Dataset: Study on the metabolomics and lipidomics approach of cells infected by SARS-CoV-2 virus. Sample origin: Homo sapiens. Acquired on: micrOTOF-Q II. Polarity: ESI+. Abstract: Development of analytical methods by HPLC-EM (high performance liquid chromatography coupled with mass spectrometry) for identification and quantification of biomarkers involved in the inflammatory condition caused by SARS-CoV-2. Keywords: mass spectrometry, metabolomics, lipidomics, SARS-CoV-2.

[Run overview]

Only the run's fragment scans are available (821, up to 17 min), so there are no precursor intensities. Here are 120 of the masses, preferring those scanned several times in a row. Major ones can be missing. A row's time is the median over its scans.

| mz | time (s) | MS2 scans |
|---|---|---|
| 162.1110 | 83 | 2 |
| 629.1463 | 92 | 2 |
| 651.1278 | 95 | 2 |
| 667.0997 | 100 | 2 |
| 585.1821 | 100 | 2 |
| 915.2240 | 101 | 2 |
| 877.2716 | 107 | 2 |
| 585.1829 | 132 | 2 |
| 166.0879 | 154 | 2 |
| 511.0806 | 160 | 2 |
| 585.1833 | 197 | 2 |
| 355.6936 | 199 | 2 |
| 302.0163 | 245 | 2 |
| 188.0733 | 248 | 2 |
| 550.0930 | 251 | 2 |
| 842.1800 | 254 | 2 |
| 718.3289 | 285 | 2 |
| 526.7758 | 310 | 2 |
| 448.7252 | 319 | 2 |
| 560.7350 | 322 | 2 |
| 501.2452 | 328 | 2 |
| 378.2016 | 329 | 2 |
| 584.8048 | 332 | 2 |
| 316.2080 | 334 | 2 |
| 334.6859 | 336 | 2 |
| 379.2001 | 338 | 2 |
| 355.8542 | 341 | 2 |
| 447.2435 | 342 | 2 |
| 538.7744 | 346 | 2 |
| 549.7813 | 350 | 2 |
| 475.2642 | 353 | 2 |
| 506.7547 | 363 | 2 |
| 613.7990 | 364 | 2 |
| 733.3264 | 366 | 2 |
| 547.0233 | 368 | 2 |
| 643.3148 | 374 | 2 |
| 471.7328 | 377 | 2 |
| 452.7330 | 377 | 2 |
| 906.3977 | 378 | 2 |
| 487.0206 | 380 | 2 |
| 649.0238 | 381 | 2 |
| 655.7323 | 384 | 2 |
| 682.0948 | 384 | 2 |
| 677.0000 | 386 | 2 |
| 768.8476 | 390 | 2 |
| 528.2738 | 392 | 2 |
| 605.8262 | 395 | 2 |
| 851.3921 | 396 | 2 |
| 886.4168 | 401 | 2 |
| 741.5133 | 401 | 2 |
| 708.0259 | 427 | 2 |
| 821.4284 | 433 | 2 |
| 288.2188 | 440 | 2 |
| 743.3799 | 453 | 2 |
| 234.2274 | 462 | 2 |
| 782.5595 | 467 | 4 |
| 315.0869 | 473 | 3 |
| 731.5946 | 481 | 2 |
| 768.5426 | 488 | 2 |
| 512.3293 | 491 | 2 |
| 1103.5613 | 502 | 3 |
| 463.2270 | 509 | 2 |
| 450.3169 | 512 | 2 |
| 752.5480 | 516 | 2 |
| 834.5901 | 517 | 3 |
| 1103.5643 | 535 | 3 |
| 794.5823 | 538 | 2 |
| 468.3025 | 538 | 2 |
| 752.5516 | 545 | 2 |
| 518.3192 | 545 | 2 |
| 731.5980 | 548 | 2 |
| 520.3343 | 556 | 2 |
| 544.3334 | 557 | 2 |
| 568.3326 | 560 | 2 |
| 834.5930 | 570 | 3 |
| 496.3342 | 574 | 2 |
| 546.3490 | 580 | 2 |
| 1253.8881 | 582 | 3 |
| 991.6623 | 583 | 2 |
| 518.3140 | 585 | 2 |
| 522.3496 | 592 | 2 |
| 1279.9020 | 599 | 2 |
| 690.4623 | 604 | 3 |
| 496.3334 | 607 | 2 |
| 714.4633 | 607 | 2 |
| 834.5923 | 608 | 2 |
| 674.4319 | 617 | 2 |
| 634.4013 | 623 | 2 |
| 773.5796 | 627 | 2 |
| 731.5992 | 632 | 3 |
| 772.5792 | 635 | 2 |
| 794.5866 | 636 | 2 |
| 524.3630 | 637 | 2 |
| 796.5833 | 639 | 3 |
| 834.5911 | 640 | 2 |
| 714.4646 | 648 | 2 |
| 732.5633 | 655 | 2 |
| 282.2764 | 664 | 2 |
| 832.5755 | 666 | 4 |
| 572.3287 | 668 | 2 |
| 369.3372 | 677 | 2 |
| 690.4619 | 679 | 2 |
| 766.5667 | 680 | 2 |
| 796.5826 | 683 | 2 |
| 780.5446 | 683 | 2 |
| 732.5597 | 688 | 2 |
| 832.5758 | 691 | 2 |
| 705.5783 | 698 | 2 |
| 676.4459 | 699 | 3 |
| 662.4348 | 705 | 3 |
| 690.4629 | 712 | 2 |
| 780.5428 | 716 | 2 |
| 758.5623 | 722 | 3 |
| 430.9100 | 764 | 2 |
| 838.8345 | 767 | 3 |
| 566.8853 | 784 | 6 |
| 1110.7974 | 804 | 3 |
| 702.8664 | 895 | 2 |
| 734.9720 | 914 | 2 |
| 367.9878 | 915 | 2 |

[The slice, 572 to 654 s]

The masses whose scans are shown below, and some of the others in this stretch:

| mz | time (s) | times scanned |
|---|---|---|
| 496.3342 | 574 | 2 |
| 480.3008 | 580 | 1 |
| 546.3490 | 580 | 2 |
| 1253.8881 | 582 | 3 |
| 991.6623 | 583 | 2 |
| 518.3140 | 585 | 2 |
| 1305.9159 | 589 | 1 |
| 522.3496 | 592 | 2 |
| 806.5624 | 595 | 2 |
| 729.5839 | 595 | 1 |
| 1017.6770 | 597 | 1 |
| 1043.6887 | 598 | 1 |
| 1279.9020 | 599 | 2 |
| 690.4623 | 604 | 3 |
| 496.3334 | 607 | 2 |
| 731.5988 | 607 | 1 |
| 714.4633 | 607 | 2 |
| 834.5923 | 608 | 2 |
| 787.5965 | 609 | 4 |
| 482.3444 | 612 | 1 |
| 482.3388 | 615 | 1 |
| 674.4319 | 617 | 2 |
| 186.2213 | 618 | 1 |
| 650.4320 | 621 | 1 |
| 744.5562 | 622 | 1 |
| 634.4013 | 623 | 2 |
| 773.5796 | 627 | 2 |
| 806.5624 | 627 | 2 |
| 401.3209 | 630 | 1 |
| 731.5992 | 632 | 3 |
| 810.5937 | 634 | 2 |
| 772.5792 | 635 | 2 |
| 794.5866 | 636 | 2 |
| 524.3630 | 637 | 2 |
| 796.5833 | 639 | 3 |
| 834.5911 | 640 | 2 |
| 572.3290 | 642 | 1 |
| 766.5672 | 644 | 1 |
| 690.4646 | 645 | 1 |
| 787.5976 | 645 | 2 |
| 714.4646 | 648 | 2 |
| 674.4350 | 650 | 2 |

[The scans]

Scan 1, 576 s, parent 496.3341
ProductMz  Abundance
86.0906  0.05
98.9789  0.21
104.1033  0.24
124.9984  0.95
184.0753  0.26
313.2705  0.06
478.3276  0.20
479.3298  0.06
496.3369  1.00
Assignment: The ion is C24H51NO7P+. (p = 0.98). Class: Glycerophospholipids.
Assigned peaks: 496.3369 = C24H51NO7P+ (precursor); 478.3276 = C24H49NO6P+ (H2O lost); 313.2705 = C19H37O3+ (C5H14NO4P lost); 184.0753 = C12H10NO+; 124.9984 = C2H6O4P+

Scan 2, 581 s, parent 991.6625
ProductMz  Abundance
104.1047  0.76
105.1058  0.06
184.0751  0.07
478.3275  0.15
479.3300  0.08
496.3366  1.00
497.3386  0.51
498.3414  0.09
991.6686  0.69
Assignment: The ion is C48H101N2O14P2+. (p = 0.98). Class: Glycerophospholipids.
Assigned peaks: 991.6686 = C48H101N2O14P2+ (precursor); 184.0751 = C12H10NO+

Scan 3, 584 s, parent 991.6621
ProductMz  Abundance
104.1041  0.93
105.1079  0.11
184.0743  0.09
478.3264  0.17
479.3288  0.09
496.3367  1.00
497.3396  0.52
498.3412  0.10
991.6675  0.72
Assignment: The ion is C48H101N2O14P2+. (p = 0.98) Class: Glycerophospholipids.

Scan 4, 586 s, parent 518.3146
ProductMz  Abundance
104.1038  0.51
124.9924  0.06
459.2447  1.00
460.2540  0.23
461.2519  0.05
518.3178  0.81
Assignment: Tentatively the lipid LPC 16:0 (C24H50NO7P, [M+Na]+). A better scan would help confirm this. (p = 0.52).
Assigned peaks: 518.3178 = C24H50NNaO7P+ (precursor); 459.2447 = C21H41NaO7P+ (C3H9N lost)

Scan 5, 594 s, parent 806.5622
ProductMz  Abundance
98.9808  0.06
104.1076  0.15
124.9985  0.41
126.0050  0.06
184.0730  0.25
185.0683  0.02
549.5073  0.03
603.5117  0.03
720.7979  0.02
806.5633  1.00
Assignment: [M+H]+ of PC 38:6, C46H80NO8P (rule-based lipid annotation).
Assigned peaks: 806.5633 = C46H81NO8P+ (precursor); 603.5117 = C42H67O2+; 184.0730 = C5H15NO4P+; 124.9985 = C2H6O4P+

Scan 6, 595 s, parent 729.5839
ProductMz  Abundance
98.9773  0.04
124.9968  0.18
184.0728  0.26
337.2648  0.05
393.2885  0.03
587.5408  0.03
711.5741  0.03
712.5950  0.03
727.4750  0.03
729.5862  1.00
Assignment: SM 36:2;O2, C41H81N2O6P, [M+H]+; sphingomyelin by its class-specific fragments.
Assigned peaks: 729.5862 = C41H82N2O6P+ (precursor); 711.5741 = C41H80N2O5P+ (H2O lost); 184.0728 = C5H15NO4P+; 124.9968 = C4HN2O3+

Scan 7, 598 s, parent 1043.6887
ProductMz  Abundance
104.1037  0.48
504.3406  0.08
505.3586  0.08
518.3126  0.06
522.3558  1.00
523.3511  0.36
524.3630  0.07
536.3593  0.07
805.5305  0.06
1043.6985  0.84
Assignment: The ion is C52H105N2O14P2+. Much of the strong signal is not assigned to this ion.

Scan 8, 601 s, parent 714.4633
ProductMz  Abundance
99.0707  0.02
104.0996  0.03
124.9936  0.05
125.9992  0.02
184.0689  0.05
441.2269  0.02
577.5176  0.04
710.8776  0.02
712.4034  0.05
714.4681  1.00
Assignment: Best ion formula, uncertain: C38H69NO9P+.

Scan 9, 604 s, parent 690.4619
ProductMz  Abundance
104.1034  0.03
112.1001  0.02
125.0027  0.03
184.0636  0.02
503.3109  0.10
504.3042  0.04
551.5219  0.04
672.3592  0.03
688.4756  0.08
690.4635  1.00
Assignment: Best ion formula, uncertain: C36H69NO9P+. A better scan would help confirm this.

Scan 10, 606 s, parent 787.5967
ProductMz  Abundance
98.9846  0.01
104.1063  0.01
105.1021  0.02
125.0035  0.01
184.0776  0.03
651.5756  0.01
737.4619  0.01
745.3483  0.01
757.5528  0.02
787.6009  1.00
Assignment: Small ions: 105.1021 C4H13N2O+, 104.1063 C5H14NO+. Formula: undetermined. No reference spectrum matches.

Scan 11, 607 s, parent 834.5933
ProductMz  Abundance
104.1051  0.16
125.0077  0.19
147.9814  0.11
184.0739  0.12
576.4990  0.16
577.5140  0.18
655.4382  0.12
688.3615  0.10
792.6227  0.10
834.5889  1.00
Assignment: Level 3: PC 40:6 | C48H84NO8P | [M+H]+.
Assigned peaks: 834.5889 = C48H85NO8P+ (precursor); 577.5140 = C37H69O4+

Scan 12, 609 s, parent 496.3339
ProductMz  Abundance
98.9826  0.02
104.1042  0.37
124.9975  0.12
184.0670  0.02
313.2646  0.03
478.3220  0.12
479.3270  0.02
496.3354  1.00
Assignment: The ion is C24H51NO7P+. A better scan would help confirm this.

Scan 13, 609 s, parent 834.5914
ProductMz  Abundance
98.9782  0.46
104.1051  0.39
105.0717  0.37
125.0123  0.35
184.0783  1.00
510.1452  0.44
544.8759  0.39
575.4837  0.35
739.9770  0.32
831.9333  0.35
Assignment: Best ion formula, uncertain: C48H85NO8P+. A better scan would help confirm this.

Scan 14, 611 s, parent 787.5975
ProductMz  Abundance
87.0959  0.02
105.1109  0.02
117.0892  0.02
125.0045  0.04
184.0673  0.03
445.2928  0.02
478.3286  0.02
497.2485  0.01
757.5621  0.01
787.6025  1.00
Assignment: Best ion formula, uncertain: C44H85NO8P+. What was isolated is the M+1 isotope of that ion.

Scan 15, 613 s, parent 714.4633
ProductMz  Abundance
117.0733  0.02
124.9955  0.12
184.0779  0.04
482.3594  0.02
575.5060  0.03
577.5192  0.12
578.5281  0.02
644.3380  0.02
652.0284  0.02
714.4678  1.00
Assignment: Likely the lipid PS 32:2 (C38H70NO10P, [M+H-H2O]+). (p = 0.75).
Assigned peaks: 714.4678 = C38H69NO9P+ (precursor); 577.5192 = C37H69O4+ (CNO5P lost); 482.3594 = C24H53NO6P+

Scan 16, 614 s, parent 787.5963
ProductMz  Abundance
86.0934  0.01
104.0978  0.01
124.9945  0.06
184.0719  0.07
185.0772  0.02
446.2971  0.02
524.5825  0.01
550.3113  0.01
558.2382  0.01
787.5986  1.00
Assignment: Best ion formula, uncertain: C44H85NO8P+. What was isolated is the M+1 isotope of that ion.

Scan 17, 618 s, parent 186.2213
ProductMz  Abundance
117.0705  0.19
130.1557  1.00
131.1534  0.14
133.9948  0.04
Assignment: Best ion formula, uncertain: C12H28N+. A better scan would help confirm this. Much of the strong signal is not assigned to this ion.

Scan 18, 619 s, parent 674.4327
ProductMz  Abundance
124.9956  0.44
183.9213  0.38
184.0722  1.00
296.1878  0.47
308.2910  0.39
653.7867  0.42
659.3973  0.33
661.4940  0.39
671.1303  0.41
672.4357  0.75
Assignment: Best ion formula, uncertain: C35H65NO9P+.

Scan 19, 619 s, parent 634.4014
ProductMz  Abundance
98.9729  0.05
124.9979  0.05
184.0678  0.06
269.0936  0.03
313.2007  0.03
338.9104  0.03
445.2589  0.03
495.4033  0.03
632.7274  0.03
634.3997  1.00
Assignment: Best ion formula, uncertain: C32H61NO9P+.

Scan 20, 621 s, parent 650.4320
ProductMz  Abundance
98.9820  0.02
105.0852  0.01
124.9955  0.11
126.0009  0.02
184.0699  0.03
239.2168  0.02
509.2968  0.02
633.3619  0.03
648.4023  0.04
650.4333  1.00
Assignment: Best ion formula, uncertain: C33H65NO9P+.

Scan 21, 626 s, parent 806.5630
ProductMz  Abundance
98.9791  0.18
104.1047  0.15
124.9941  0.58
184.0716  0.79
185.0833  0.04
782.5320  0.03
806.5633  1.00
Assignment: Lipid: PC 38:6 (C46H80NO8P, [M+H]+).
Assigned peaks: 806.5633 = C46H81NO8P+ (precursor); 184.0716 = C5H15NO4P+

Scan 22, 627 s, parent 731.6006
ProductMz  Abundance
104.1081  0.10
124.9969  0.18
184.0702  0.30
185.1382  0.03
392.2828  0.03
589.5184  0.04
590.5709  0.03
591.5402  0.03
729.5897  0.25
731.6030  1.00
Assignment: Best ion formula, uncertain: C41H84N2O6P+. A better scan would help confirm this.

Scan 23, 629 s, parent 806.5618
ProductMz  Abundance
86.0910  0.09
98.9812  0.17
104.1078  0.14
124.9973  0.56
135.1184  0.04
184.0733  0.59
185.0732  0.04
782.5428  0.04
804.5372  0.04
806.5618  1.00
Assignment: Level 3: PC 38:6 | C46H80NO8P | [M+H]+.
Assigned peaks: 806.5618 = C46H81NO8P+ (precursor); 184.0733 = C5H15NO4P+

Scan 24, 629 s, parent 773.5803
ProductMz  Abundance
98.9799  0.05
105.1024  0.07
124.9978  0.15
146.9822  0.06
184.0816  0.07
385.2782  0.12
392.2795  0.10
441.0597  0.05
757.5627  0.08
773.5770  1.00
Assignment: Best ion formula, uncertain: C43H83NO8P+. What was isolated is the M+1 isotope of that ion.

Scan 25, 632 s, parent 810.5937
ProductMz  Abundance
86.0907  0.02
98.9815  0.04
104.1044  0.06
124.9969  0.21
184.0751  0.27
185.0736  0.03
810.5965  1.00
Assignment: The ion is C46H85NO8P+. A better scan would help confirm this.

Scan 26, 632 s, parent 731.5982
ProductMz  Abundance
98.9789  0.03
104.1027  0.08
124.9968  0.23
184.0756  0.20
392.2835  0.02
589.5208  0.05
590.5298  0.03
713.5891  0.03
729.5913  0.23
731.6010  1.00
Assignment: Best ion formula, uncertain: C41H84N2O6P+. (p = 0.85).
Assigned peaks: 731.6010 = C41H84N2O6P+ (precursor); 713.5891 = C41H82N2O5P+ (H2O lost); 184.0756 = C12H10NO+; 124.9968 = C4HN2O3+

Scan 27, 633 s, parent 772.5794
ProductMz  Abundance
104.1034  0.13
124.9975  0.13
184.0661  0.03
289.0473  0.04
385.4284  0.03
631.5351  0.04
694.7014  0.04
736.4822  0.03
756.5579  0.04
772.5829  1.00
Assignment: Best ion formula, uncertain: C43H83NO8P+.

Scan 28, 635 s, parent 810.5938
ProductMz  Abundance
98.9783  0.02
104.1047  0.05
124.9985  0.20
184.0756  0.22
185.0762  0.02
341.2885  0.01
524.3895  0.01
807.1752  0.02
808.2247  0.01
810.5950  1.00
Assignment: C46H85NO8P+; most likely C46H84NO8P as [M+H]+. No structure assigned. (p = 0.92). Class: Glycerophospholipids.
Assigned peaks: 810.5950 = C46H85NO8P+ (precursor); 184.0756 = C12H10NO+; 124.9985 = C2H6O4P+

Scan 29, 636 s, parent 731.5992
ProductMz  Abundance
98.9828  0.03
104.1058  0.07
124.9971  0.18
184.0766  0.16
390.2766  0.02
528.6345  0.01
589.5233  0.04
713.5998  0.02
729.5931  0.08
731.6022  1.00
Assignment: Best ion formula, uncertain: C41H84N2O6P+. A better scan would help confirm this.

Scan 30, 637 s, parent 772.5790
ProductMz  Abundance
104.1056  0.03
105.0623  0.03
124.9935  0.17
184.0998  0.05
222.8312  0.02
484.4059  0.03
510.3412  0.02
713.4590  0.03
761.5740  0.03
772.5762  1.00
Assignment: Best ion formula, uncertain: C43H83NO8P+.

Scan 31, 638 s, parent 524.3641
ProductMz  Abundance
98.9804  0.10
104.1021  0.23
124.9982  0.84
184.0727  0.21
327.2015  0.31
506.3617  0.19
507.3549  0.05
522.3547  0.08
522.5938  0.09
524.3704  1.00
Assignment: The ion is C26H55NO7P+. (p = 1.00).
Assigned peaks: 524.3704 = C26H55NO7P+ (precursor); 184.0727 = C5H15NO4P+; 124.9982 = C2H6O4P+

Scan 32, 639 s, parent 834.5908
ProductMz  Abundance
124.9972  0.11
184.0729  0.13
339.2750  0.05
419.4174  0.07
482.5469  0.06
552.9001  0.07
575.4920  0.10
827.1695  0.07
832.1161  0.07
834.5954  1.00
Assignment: Level 3: PC 40:6 | C48H84NO8P | [M+H]+.
Assigned peaks: 834.5954 = C48H85NO8P+ (precursor); 184.0729 = C5H15NO4P+

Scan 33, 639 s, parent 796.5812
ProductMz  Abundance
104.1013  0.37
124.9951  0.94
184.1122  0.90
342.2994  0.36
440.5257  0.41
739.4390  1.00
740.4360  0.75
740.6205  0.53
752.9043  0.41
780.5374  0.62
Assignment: Best ion formula, uncertain: C45H83NO8P+.

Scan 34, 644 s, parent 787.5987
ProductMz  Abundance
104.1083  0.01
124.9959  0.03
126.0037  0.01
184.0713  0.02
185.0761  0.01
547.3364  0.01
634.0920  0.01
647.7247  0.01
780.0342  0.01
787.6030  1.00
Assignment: Best ion formula, uncertain: C44H85NO8P+. What was isolated is the M+1 isotope of that ion.

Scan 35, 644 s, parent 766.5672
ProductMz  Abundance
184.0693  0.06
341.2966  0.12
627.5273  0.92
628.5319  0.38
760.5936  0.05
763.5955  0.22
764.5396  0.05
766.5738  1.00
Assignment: Best ion formula, uncertain: C44H81NO7P+. (p = 0.75). Class: Glycerophospholipids.
Assigned peaks: 766.5738 = C44H81NO7P+ (precursor); 627.5273 = C41H71O4+ (C3H10NO3P lost)

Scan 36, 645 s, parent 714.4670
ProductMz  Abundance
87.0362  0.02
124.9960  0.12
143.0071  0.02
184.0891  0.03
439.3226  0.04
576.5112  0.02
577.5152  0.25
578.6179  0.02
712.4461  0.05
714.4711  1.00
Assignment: Best ion formula, uncertain: C38H69NO9P+. A better scan would help confirm this. (p = 0.77).
Assigned peaks: 714.4711 = C38H69NO9P+ (precursor); 577.5152 = C37H69O4+ (CNO5P lost)

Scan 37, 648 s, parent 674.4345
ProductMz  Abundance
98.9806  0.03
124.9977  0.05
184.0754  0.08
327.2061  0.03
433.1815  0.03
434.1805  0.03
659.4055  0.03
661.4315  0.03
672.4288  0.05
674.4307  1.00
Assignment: Likely the lipid PS 29:1 (C35H66NO10P, [M+H-H2O]+).

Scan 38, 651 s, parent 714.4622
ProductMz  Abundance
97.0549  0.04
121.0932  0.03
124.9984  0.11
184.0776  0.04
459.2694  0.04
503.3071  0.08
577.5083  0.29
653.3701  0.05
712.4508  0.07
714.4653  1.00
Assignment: Best ion formula, uncertain: C38H69NO9P+. A better scan would help confirm this.

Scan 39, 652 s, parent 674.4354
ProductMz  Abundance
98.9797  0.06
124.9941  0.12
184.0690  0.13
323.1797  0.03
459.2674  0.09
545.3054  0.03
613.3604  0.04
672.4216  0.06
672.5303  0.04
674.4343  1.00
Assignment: Best ion formula, uncertain: C35H65NO9P+.

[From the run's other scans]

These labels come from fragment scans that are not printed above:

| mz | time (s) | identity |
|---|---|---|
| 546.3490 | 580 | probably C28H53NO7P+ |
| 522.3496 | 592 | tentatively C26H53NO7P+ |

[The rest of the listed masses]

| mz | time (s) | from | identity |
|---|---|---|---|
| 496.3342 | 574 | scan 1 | C24H51NO7P+ |
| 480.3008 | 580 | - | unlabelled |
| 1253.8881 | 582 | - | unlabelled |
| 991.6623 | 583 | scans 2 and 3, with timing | probably [2M+H]+ of the molecule that gives 518.3140 (tentatively LPC 16:0) |
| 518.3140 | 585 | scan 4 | tentatively LPC 16:0, C24H50NO7P [M+Na]+ |
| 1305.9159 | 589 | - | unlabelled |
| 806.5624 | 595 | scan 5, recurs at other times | PC 38:6, C46H80NO8P [M+H]+ (perhaps background, or a peak's tail) |
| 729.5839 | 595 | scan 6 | SM 36:2;O2, C41H81N2O6P [M+H]+ |
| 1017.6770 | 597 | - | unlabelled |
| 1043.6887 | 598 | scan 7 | probably C52H105N2O14P2+ (the spectrum may be mixed) |
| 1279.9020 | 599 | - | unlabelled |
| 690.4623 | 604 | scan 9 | tentatively C36H69NO9P+ |
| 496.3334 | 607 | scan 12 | probably C24H51NO7P+ |
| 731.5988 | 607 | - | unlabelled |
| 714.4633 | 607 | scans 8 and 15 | likely PS 32:2, C38H70NO10P [M+H-H2O]+ |
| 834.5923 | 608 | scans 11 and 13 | PC 40:6, C48H84NO8P [M+H]+ |
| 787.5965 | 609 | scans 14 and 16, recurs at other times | perhaps an isotope peak of C44H85NO8P+ (perhaps background, or a peak's tail) |
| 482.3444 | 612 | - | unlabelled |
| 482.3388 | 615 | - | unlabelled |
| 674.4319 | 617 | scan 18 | tentatively C35H65NO9P+ |
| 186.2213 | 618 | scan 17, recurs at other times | tentatively C12H28N+ (the spectrum may be mixed) (perhaps background, or a peak's tail) |
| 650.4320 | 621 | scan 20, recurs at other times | tentatively C33H65NO9P+ (perhaps background, or a peak's tail) |
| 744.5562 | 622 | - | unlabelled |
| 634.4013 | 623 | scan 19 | tentatively C32H61NO9P+ |
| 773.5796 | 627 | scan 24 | perhaps an isotope peak of C43H83NO8P+ |
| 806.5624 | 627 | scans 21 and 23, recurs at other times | PC 38:6, C46H80NO8P [M+H]+ (perhaps background, or a peak's tail) |
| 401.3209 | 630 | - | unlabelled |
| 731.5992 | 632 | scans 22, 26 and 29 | tentatively C41H84N2O6P+ |
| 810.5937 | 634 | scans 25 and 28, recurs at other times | probably C46H84NO8P [M+H]+ (perhaps background, or a peak's tail) |
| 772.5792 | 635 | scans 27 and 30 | tentatively C43H83NO8P+ |
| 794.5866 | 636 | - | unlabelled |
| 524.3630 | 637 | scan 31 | C26H55NO7P+ |
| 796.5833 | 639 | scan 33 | tentatively C45H83NO8P+ |
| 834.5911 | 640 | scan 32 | PC 40:6, C48H84NO8P [M+H]+ |
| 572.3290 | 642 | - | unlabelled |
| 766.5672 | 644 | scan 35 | tentatively C44H81NO7P+ |
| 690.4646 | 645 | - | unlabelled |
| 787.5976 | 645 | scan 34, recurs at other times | perhaps an isotope peak of C44H85NO8P+ (perhaps background, or a peak's tail) |
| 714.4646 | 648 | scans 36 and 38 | tentatively C38H69NO9P+ |
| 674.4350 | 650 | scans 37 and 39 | likely PS 29:1, C35H66NO10P [M+H-H2O]+ |

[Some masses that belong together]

- At 585 s, 2 masses probably come from one molecule, tentatively LPC 16:0 (C24H50NO7P): 518.3140 [M+Na]+ and 991.6623 [2M+H]+.